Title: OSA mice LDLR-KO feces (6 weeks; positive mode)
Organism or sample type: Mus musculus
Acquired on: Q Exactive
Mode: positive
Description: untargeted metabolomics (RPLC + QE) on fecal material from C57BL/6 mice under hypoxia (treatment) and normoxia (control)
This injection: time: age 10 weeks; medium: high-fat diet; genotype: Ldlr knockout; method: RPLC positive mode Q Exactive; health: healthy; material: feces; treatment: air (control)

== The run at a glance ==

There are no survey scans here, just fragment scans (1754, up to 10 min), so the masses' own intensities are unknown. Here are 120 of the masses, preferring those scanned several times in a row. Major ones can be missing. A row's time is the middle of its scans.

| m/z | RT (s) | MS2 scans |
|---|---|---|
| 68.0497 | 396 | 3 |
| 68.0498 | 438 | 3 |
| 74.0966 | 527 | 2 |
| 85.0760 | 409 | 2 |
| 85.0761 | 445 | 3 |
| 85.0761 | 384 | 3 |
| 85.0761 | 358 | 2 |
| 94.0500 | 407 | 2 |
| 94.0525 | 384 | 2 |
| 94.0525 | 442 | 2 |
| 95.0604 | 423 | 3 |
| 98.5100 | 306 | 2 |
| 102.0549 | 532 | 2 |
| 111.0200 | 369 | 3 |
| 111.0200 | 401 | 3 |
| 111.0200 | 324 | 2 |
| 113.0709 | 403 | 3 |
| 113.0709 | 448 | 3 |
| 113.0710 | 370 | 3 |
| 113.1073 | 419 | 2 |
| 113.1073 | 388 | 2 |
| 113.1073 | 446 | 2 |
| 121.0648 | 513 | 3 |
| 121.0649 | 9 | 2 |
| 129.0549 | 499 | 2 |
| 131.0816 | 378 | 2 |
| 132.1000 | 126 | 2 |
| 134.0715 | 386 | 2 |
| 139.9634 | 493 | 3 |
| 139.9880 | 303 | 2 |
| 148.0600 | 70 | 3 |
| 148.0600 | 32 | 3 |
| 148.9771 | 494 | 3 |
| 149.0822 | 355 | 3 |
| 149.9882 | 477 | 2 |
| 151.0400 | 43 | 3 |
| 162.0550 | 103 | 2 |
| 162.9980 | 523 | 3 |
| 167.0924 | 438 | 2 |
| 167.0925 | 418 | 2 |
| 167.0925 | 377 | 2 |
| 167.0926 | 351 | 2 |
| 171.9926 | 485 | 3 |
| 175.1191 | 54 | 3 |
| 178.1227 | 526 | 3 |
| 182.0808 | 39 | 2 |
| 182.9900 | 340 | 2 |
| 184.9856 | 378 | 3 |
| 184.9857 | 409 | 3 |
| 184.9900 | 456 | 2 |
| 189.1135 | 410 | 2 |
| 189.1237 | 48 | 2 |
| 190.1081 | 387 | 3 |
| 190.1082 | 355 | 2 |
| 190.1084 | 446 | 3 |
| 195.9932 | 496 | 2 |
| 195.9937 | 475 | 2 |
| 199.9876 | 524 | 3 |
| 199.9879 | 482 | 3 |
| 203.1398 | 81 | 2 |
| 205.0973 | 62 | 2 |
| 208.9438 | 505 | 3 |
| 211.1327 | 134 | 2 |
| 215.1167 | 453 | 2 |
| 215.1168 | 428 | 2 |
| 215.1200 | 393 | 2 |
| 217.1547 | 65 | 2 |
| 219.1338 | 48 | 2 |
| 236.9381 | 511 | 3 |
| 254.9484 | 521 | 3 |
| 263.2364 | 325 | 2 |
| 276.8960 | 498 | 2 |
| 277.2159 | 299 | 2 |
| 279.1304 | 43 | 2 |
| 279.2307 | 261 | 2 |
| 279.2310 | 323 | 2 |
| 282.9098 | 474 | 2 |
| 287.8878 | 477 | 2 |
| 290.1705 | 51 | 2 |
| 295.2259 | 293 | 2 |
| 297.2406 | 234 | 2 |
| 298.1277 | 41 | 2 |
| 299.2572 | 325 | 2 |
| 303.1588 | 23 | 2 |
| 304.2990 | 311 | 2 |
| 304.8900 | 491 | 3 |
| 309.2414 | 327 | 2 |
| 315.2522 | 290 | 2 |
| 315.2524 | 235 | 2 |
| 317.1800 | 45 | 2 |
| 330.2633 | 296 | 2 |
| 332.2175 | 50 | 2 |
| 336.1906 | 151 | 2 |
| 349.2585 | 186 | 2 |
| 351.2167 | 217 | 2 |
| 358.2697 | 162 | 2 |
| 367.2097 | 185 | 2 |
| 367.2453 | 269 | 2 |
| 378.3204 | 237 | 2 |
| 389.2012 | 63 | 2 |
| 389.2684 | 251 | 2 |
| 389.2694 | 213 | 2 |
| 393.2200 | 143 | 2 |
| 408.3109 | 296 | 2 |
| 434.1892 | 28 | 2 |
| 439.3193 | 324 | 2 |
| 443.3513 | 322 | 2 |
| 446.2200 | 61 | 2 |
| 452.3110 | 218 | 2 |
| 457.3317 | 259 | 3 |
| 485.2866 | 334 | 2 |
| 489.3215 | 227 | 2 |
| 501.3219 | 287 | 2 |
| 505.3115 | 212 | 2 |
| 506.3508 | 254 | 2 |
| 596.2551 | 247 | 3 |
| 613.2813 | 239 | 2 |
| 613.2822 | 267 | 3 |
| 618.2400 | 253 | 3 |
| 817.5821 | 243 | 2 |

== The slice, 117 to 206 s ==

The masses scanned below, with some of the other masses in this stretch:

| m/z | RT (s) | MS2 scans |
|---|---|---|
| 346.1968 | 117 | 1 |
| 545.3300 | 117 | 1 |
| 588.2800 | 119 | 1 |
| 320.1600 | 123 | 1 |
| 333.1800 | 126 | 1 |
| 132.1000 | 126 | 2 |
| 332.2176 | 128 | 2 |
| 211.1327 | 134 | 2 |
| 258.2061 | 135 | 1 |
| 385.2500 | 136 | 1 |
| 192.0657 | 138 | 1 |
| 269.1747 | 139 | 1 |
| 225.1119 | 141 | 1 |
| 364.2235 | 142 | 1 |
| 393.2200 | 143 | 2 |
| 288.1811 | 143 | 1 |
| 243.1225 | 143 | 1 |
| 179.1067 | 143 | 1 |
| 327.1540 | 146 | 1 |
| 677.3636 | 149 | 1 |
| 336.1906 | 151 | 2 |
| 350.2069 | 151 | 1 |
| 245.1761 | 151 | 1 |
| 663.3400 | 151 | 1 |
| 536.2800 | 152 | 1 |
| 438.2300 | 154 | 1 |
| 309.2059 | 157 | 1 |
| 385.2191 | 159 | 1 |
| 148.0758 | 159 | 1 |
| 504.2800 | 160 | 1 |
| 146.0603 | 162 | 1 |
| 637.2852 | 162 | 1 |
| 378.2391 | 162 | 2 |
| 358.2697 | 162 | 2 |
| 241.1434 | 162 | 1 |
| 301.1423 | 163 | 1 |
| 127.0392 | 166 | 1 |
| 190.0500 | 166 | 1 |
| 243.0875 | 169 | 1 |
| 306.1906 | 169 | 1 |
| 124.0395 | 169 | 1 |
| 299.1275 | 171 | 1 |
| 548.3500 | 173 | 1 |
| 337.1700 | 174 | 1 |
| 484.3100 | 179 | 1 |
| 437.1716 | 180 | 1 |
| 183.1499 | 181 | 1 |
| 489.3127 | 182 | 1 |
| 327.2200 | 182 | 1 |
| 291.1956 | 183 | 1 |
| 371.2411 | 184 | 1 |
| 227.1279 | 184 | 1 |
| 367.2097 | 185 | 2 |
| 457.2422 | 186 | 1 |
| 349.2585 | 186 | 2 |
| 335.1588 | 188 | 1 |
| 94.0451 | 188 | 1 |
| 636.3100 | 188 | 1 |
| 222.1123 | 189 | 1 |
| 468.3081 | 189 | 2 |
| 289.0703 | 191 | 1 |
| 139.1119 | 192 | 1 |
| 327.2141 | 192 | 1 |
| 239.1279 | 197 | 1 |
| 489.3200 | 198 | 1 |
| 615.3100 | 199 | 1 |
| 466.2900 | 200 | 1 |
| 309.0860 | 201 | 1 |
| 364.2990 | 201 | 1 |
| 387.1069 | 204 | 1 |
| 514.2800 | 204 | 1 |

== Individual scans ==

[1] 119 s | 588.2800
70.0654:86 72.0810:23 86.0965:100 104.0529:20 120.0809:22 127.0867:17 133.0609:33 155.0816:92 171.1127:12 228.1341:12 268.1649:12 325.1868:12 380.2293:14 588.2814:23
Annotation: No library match. Formula: undetermined. Small ions: 120.0809 C8H10N+, 86.0965 C5H12N+, 72.0810 C4H10N+, 70.0654 C4H8N+.

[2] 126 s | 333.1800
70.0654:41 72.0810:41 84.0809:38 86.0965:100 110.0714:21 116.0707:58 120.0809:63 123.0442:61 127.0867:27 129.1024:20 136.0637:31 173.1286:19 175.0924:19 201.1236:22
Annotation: Best ion formula, uncertain: C18H25N2O4+. (p = 0.54).
Peaks: m/z 201.1236 C9H17N2O3+; m/z 173.1286 C8H17N2O2+; m/z 129.1024 C6H13N2O+; m/z 127.0867 C6H11N2O+; m/z 123.0442 C7H7O2+; m/z 120.0809 C8H10N+; m/z 116.0707 C5H10NO2+; m/z 86.0965 C5H12N+; m/z 84.0809 C5H10N+; m/z 72.0810 C4H10N+; m/z 70.0654 C4H8N+

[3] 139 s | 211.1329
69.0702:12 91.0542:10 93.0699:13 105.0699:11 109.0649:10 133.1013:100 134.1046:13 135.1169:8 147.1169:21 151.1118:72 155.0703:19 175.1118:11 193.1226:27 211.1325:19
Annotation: [M+H]+, C12H18O3, C(=CCC)CC1C(=O)CCC1CC(=O)O, Jasmonic acid [level 2].
Peaks: m/z 211.1325 C12H19O3+ precursor; m/z 193.1226 C12H17O2+; m/z 175.1118 C12H15O+; m/z 155.0703 C8H11O3+; m/z 151.1118 C10H15O+; m/z 147.1169 C11H15+; m/z 133.1013 C10H13+; m/z 109.0649 C7H9O+; m/z 105.0699 C8H9+; m/z 93.0699 C7H9+; m/z 91.0542 C7H7+; m/z 69.0702 C5H9+

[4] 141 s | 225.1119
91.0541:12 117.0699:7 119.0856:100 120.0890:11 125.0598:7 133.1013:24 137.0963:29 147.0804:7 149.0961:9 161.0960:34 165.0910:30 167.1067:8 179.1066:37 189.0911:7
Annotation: C12H17O4+; most likely C12H16O4 as [M+H]+. No structure assigned. (p = 0.71).
Peaks: m/z 189.0911 C12H13O2+; m/z 179.1066 C11H15O2+; m/z 167.1067 C10H15O2+; m/z 165.0910 C10H13O2+; m/z 161.0960 C11H13O+; m/z 149.0961 C10H13O+; m/z 147.0804 C10H11O+; m/z 137.0963 C9H13O+; m/z 133.1013 C10H13+; m/z 125.0598 C7H9O2+; m/z 119.0856 C9H11+; m/z 117.0699 C9H9+; m/z 91.0541 C7H7+

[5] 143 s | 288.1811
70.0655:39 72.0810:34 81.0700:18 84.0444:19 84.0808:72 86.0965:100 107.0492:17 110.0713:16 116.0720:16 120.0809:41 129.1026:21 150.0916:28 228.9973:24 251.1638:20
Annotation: Best ion formula, uncertain: C14H26NO5+. (p = 0.78).
Peaks: m/z 150.0916 C9H12NO+; m/z 120.0809 C8H10N+; m/z 116.0720 C5H10NO2+; m/z 107.0492 C7H7O+; m/z 86.0965 C5H12N+; m/z 84.0808 C5H10N+; m/z 84.0444 C4H6NO+; m/z 81.0700 C6H9+; m/z 72.0810 C4H10N+; m/z 70.0655 C4H8N+

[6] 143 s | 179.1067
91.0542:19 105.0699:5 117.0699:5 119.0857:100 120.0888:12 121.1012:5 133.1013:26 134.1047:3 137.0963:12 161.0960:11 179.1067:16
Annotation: C11H15O2+; most likely C11H14O2 as [M+H]+. No structure assigned. (p = 0.78).
Peaks: m/z 179.1067 C11H15O2+ precursor; m/z 161.0960 C11H13O+; m/z 137.0963 C9H13O+; m/z 133.1013 C10H13+; m/z 121.1012 C9H13+; m/z 119.0857 C9H11+; m/z 117.0699 C9H9+; m/z 105.0699 C8H9+; m/z 91.0542 C7H7+

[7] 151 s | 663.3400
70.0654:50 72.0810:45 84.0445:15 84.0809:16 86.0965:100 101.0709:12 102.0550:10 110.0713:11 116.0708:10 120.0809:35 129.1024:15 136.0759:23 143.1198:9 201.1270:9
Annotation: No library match. Formula: undetermined. Small ions: 120.0809 C8H10N+, 116.0708 C5H10NO2+, 102.0550 C4H8NO2+, 101.0709 C4H9N2O+, 86.0965 C5H12N+, 84.0809 C5H10N+, 84.0445 C4H6NO+, 72.0810 C4H10N+, 70.0654 C4H8N+.

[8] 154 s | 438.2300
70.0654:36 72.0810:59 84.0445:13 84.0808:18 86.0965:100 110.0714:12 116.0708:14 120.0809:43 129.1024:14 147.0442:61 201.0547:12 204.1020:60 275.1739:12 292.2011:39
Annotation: Best ion formula, uncertain: C19H36NO10+. This spectrum alone may not be enough to confirm it. (p = 0.55).
Peaks: m/z 204.1020 C12H14NO2+; m/z 201.0547 C12H9O3+; m/z 147.0442 C9H7O2+

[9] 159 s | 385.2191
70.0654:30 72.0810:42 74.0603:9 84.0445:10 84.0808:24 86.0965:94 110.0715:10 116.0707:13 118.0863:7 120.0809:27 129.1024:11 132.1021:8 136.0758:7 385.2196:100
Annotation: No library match. Formula: undetermined. Small ions: 120.0809 C8H10N+, 118.0863 C5H12NO2+, 116.0707 C5H10NO2+, 86.0965 C5H12N+, 84.0808 C5H10N+, 84.0445 C4H6NO+, 74.0603 C3H8NO+, 72.0810 C4H10N+, 70.0654 C4H8N+.

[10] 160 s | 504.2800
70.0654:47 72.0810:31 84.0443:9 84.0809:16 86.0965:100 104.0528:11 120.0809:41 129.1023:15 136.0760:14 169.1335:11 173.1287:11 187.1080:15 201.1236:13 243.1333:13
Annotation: Best ion formula, uncertain: C25H38N5O6+. (p = 0.69).
Peaks: m/z 243.1333 C11H19N2O4+; m/z 201.1236 C9H17N2O3+; m/z 187.1080 C8H15N2O3+; m/z 173.1287 C8H17N2O2+; m/z 169.1335 C9H17N2O+; m/z 136.0760 C8H10NO+; m/z 129.1023 C6H13N2O+; m/z 120.0809 C8H10N+; m/z 86.0965 C5H12N+; m/z 84.0809 C5H10N+; m/z 84.0443 C4H6NO+; m/z 72.0810 C4H10N+; m/z 70.0654 C4H8N+

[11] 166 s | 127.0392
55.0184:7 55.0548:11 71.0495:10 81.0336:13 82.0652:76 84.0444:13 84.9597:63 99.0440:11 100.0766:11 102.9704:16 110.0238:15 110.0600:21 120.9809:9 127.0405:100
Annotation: Ion formula C6H7O3+; adduct and structure open. This ion alone may not settle the call. Some main peaks are unassigned, so the spectrum may be mixed.

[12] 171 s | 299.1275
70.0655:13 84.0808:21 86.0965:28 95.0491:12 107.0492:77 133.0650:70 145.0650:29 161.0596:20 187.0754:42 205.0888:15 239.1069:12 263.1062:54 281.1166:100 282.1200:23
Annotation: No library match. Formula: undetermined. Precursor loses H2O to 281.1166, 2 H2O to 263.1062, C2H4O2 to 239.1069. Small ions: 86.0965 C5H12N+, 84.0808 C5H10N+, 70.0655 C4H8N+.

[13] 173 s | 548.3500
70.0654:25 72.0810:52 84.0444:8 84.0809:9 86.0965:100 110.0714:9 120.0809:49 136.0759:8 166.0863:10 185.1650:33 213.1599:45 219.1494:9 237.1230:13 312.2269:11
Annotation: C28H46N5O6+; most likely C28H45N5O6 as [M+H]+. No structure assigned. (p = 0.85).
Peaks: m/z 237.1230 C12H17N2O3+; m/z 219.1494 C13H19N2O+; m/z 213.1599 C11H21N2O2+; m/z 185.1650 C10H21N2O+; m/z 166.0863 C9H12NO2+; m/z 136.0759 C8H10NO+; m/z 120.0809 C8H10N+; m/z 110.0714 C5H8N3+; m/z 86.0965 C5H12N+; m/z 84.0809 C5H10N+; m/z 84.0444 C4H6NO+; m/z 72.0810 C4H10N+; m/z 70.0654 C4H8N+

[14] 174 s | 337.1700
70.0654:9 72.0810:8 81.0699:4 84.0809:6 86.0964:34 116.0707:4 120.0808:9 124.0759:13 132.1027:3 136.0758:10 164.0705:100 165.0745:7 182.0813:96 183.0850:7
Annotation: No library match. Formula: undetermined. Small ions: 120.0808 C8H10N+, 86.0964 C5H12N+, 84.0809 C5H10N+, 72.0810 C4H10N+, 70.0654 C4H8N+.

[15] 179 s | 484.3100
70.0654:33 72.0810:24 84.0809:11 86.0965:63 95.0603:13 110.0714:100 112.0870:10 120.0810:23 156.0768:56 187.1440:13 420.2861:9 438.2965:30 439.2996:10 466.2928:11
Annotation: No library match. Formula: undetermined. Small ions: 120.0810 C8H10N+, 95.0603 C5H7N2+, 86.0965 C5H12N+, 84.0809 C5H10N+, 72.0810 C4H10N+, 70.0654 C4H8N+.

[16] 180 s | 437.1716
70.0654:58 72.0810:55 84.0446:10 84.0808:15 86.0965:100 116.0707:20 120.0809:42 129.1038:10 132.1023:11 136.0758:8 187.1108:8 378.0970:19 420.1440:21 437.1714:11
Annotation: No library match. Tentative formulas, best first: C24H25N2O6+ 0.54. Assuming C24H25N2O6+: assigned product ions: 420.1440 C24H22NO6+, 378.0970 C21H16NO6+, 187.1108 C13H15O+, 136.0758 C8H10NO+, 132.1023 C6H14NO2+, 120.0809 C8H10N+, 116.0707 C5H10NO2+, 86.0965 C5H12N+, 84.0808 C5H10N+, 84.0446 C4H6NO+, 72.0810 C4H10N+, 70.0654 C4H8N+. Precursor loses NH3 to 420.1440, C3H9N to 378.0970.

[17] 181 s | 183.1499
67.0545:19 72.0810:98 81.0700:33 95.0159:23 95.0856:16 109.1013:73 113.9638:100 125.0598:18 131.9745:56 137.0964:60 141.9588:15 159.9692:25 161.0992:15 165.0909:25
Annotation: Best ion formula, uncertain: C10H19N2O+. (p = 0.89).
Peaks: m/z 137.0964 C9H13O+; m/z 109.1013 C8H13+; m/z 95.0856 C7H11+; m/z 81.0700 C6H9+; m/z 72.0810 C4H10N+; m/z 67.0545 C5H7+

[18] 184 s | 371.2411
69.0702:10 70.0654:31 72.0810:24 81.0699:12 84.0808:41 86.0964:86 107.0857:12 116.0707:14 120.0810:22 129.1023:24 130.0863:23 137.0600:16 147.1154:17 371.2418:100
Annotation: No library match. Formula: undetermined. Small ions: 120.0810 C8H10N+, 116.0707 C5H10NO2+, 107.0857 C8H11+, 86.0964 C5H12N+, 84.0808 C5H10N+, 81.0699 C6H9+, 72.0810 C4H10N+, 70.0654 C4H8N+, 69.0702 C5H9+.

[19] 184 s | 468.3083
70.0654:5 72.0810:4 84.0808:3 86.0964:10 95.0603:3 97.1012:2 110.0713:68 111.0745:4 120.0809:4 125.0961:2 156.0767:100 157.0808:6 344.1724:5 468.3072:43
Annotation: C24H42N3O6+; most likely C24H41N3O6 as [M+H]+. No structure assigned. (p = 0.94).
Peaks: m/z 468.3072 C24H42N3O6+ precursor; m/z 156.0767 C6H10N3O2+; m/z 120.0809 C8H10N+; m/z 110.0713 C5H8N3+; m/z 86.0964 C5H12N+; m/z 70.0654 C4H8N+

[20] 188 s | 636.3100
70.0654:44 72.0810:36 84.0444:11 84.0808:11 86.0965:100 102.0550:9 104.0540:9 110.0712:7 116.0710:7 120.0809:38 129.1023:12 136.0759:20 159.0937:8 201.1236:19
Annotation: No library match. Formula: undetermined. Small ions: 120.0809 C8H10N+, 116.0710 C5H10NO2+, 102.0550 C4H8NO2+, 86.0965 C5H12N+, 84.0808 C5H10N+, 84.0444 C4H6NO+, 72.0810 C4H10N+, 70.0654 C4H8N+.

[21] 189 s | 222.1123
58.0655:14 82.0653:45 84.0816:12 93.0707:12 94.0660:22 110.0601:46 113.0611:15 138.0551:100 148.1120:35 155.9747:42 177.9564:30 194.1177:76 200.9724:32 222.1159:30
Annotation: C12H16NO3+; most likely C12H15NO3 as [M+H]+. No structure assigned. (p = 0.74).
Structure candidates for C12H15NO3 [M+H]+, most likely first: 42% CCC(C)C1C(=O)OCc2ccc(C=O)n21; 3% Cc1ccc(C=O)n1C1C(=O)OC(C)C1C (in silico); 55% not listed
Peaks: m/z 194.1177 C11H16NO2+; m/z 148.1120 C10H14N+; m/z 138.0551 C7H8NO2+; m/z 113.0611 C6H9O2+; m/z 110.0601 C6H8NO+; m/z 94.0660 C6H8N+; m/z 93.0707 C7H9+; m/z 84.0816 C5H10N+; m/z 82.0653 C5H8N+; m/z 58.0655 C3H8N+

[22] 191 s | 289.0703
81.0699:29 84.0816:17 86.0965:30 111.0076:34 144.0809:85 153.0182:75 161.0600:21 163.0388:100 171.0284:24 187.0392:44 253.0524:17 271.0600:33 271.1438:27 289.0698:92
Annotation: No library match. Formula: undetermined. Precursor loses H2O to 271.0600. Small ions: 111.0076 C5H3O3+, 86.0965 C5H12N+, 84.0816 C5H10N+, 81.0699 C6H9+.

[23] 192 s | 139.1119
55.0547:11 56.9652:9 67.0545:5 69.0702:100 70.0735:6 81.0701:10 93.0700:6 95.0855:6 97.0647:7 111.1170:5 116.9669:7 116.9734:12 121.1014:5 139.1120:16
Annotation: Ion formula C9H15O+; adduct and structure open. (p = 1.00).
Peaks: m/z 139.1120 C9H15O+ precursor; m/z 121.1014 C9H13+; m/z 111.1170 C8H15+; m/z 97.0647 C6H9O+; m/z 95.0855 C7H11+; m/z 93.0700 C7H9+; m/z 81.0701 C6H9+; m/z 69.0702 C5H9+; m/z 67.0545 C5H7+; m/z 55.0547 C4H7+

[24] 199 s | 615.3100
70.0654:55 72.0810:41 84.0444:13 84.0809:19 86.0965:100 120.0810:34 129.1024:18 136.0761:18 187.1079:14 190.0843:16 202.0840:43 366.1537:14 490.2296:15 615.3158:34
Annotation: Tentatively Urobilinogen, CCC1=C(C)C(Cc2[nH]c(Cc3[nH]c(CC4NC(=O)C(C)=C4CC)c(C)c3CCC(=O)O)c(CCC(=O)O)c2C)NC1=O (C33H44N4O6, [M+Na]+). (p = 0.56).
Structure candidates for C33H44N4O6 [M+Na]+, most likely first: 56% Urobilinogen, CCC1=C(C)C(Cc2[nH]c(Cc3[nH]c(CC4NC(=O)C(C)=C4CC)c(C)c3CCC(=O)O)c(CCC(=O)O)c2C)NC1=O; 9% CCC1=C(C)C(Cc2[nH]c(Cc3[nH]c(CC4NC(=O)C(CC)=C4C)c(C)c3CCC(=O)O)c(CCC(=O)O)c2C)NC1=O; 35% not listed
Peaks: m/z 615.3158 C33H44N4NaO6+ precursor; m/z 490.2296 C26H33N3NaO5+; m/z 190.0843 C9H13NNaO2+; m/z 136.0761 C8H10NO+; m/z 129.1024 C6H13N2O+; m/z 120.0810 C8H10N+; m/z 86.0965 C5H12N+; m/z 84.0809 C5H10N+; m/z 84.0444 C4H6NO+; m/z 72.0810 C4H10N+; m/z 70.0654 C4H8N+

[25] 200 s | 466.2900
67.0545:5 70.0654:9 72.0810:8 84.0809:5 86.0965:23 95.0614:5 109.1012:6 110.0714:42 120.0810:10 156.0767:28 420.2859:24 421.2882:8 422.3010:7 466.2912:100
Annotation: Best ion formula, uncertain: C24H40N3O6+. (p = 0.64).
Peaks: m/z 466.2912 C24H40N3O6+ precursor; m/z 422.3010 C23H40N3O4+; m/z 420.2859 C23H38N3O4+; m/z 156.0767 C6H10N3O2+; m/z 120.0810 C8H10N+; m/z 110.0714 C5H8N3+; m/z 109.1012 C8H13+; m/z 95.0614 C5H7N2+; m/z 86.0965 C5H12N+; m/z 84.0809 C5H10N+; m/z 72.0810 C4H10N+; m/z 70.0654 C4H8N+; m/z 67.0545 C5H7+

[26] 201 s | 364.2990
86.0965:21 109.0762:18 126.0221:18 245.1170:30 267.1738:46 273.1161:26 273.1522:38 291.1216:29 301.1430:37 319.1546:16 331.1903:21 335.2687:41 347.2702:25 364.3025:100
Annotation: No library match. Formula: undetermined. Small ions: 109.0762 C6H9N2+, 86.0965 C5H12N+.

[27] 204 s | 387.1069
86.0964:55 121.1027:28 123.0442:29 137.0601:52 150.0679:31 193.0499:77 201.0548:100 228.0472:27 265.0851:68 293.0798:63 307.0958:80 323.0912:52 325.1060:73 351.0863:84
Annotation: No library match. Formula: undetermined. Precursor loses 2 H2O to 351.0863, CH2O2 + H2O to 323.0912. Small ions: 121.1027 C9H13+, 86.0964 C5H12N+.

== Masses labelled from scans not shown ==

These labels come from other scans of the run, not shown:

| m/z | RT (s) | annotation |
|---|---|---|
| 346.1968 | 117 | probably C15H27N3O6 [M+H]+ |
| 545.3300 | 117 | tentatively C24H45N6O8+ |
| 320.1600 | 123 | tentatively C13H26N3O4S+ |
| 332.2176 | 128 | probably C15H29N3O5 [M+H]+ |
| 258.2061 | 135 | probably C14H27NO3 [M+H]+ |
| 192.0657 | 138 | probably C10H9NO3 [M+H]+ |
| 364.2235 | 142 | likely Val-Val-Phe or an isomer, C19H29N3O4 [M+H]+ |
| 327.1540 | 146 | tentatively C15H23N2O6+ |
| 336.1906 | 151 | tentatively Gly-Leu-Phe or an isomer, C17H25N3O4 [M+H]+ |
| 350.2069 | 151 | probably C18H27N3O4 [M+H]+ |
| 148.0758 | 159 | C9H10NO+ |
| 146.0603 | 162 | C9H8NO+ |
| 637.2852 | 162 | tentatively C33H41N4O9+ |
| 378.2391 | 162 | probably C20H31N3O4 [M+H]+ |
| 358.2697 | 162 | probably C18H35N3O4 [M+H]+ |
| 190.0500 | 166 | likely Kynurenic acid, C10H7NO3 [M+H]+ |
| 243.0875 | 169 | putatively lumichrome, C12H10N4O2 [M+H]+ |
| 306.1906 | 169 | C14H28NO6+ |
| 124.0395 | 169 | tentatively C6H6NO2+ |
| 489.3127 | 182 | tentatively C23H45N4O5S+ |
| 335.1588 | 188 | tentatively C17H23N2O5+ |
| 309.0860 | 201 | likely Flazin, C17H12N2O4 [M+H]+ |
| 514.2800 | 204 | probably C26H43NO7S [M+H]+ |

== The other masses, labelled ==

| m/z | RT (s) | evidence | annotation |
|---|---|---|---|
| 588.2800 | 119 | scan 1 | unlabelled |
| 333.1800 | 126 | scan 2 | tentatively C18H25N2O4+ |
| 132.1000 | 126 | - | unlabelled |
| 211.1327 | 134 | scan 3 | putatively Jasmonic acid, C12H18O3 [M+H]+ |
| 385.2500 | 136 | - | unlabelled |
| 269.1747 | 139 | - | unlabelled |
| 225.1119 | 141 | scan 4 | probably C12H16O4 [M+H]+ |
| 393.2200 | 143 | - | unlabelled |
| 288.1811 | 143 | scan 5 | tentatively C14H26NO5+ |
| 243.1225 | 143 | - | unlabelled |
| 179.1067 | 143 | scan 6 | probably C11H14O2 [M+H]+ |
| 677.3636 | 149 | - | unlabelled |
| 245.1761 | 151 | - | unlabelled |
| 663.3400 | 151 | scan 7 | unlabelled |
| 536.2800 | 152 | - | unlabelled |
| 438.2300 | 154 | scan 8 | tentatively C19H36NO10+ |
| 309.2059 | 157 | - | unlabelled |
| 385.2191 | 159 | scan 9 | unlabelled |
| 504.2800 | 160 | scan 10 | tentatively C25H38N5O6+ |
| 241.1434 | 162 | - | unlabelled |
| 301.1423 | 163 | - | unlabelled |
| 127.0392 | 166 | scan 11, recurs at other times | probably C6H7O3+ (the spectrum may be mixed) (perhaps background, or a peak's tail) |
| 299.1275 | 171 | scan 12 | unlabelled |
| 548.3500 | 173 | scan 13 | probably C28H45N5O6 [M+H]+ |
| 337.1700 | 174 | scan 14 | unlabelled |
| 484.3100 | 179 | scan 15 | unlabelled |
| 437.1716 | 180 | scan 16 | unlabelled |
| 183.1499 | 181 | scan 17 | tentatively C10H19N2O+ |
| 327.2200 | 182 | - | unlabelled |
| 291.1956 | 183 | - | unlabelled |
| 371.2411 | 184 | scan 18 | unlabelled |
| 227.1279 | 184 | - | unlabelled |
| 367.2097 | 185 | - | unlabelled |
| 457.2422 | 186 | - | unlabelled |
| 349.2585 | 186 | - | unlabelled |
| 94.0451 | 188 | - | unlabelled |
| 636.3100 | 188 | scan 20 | unlabelled |
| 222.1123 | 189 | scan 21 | probably C12H15NO3 [M+H]+ |
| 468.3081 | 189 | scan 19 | probably C24H41N3O6 [M+H]+ |
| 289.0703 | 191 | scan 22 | unlabelled |
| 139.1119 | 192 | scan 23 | C9H15O+ |
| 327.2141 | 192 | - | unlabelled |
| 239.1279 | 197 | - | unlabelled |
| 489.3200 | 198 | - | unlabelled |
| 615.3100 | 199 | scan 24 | tentatively Urobilinogen, C33H44N4O6 [M+Na]+ |
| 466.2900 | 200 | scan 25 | tentatively C24H40N3O6+ |
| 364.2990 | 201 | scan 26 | unlabelled |
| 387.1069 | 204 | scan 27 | unlabelled |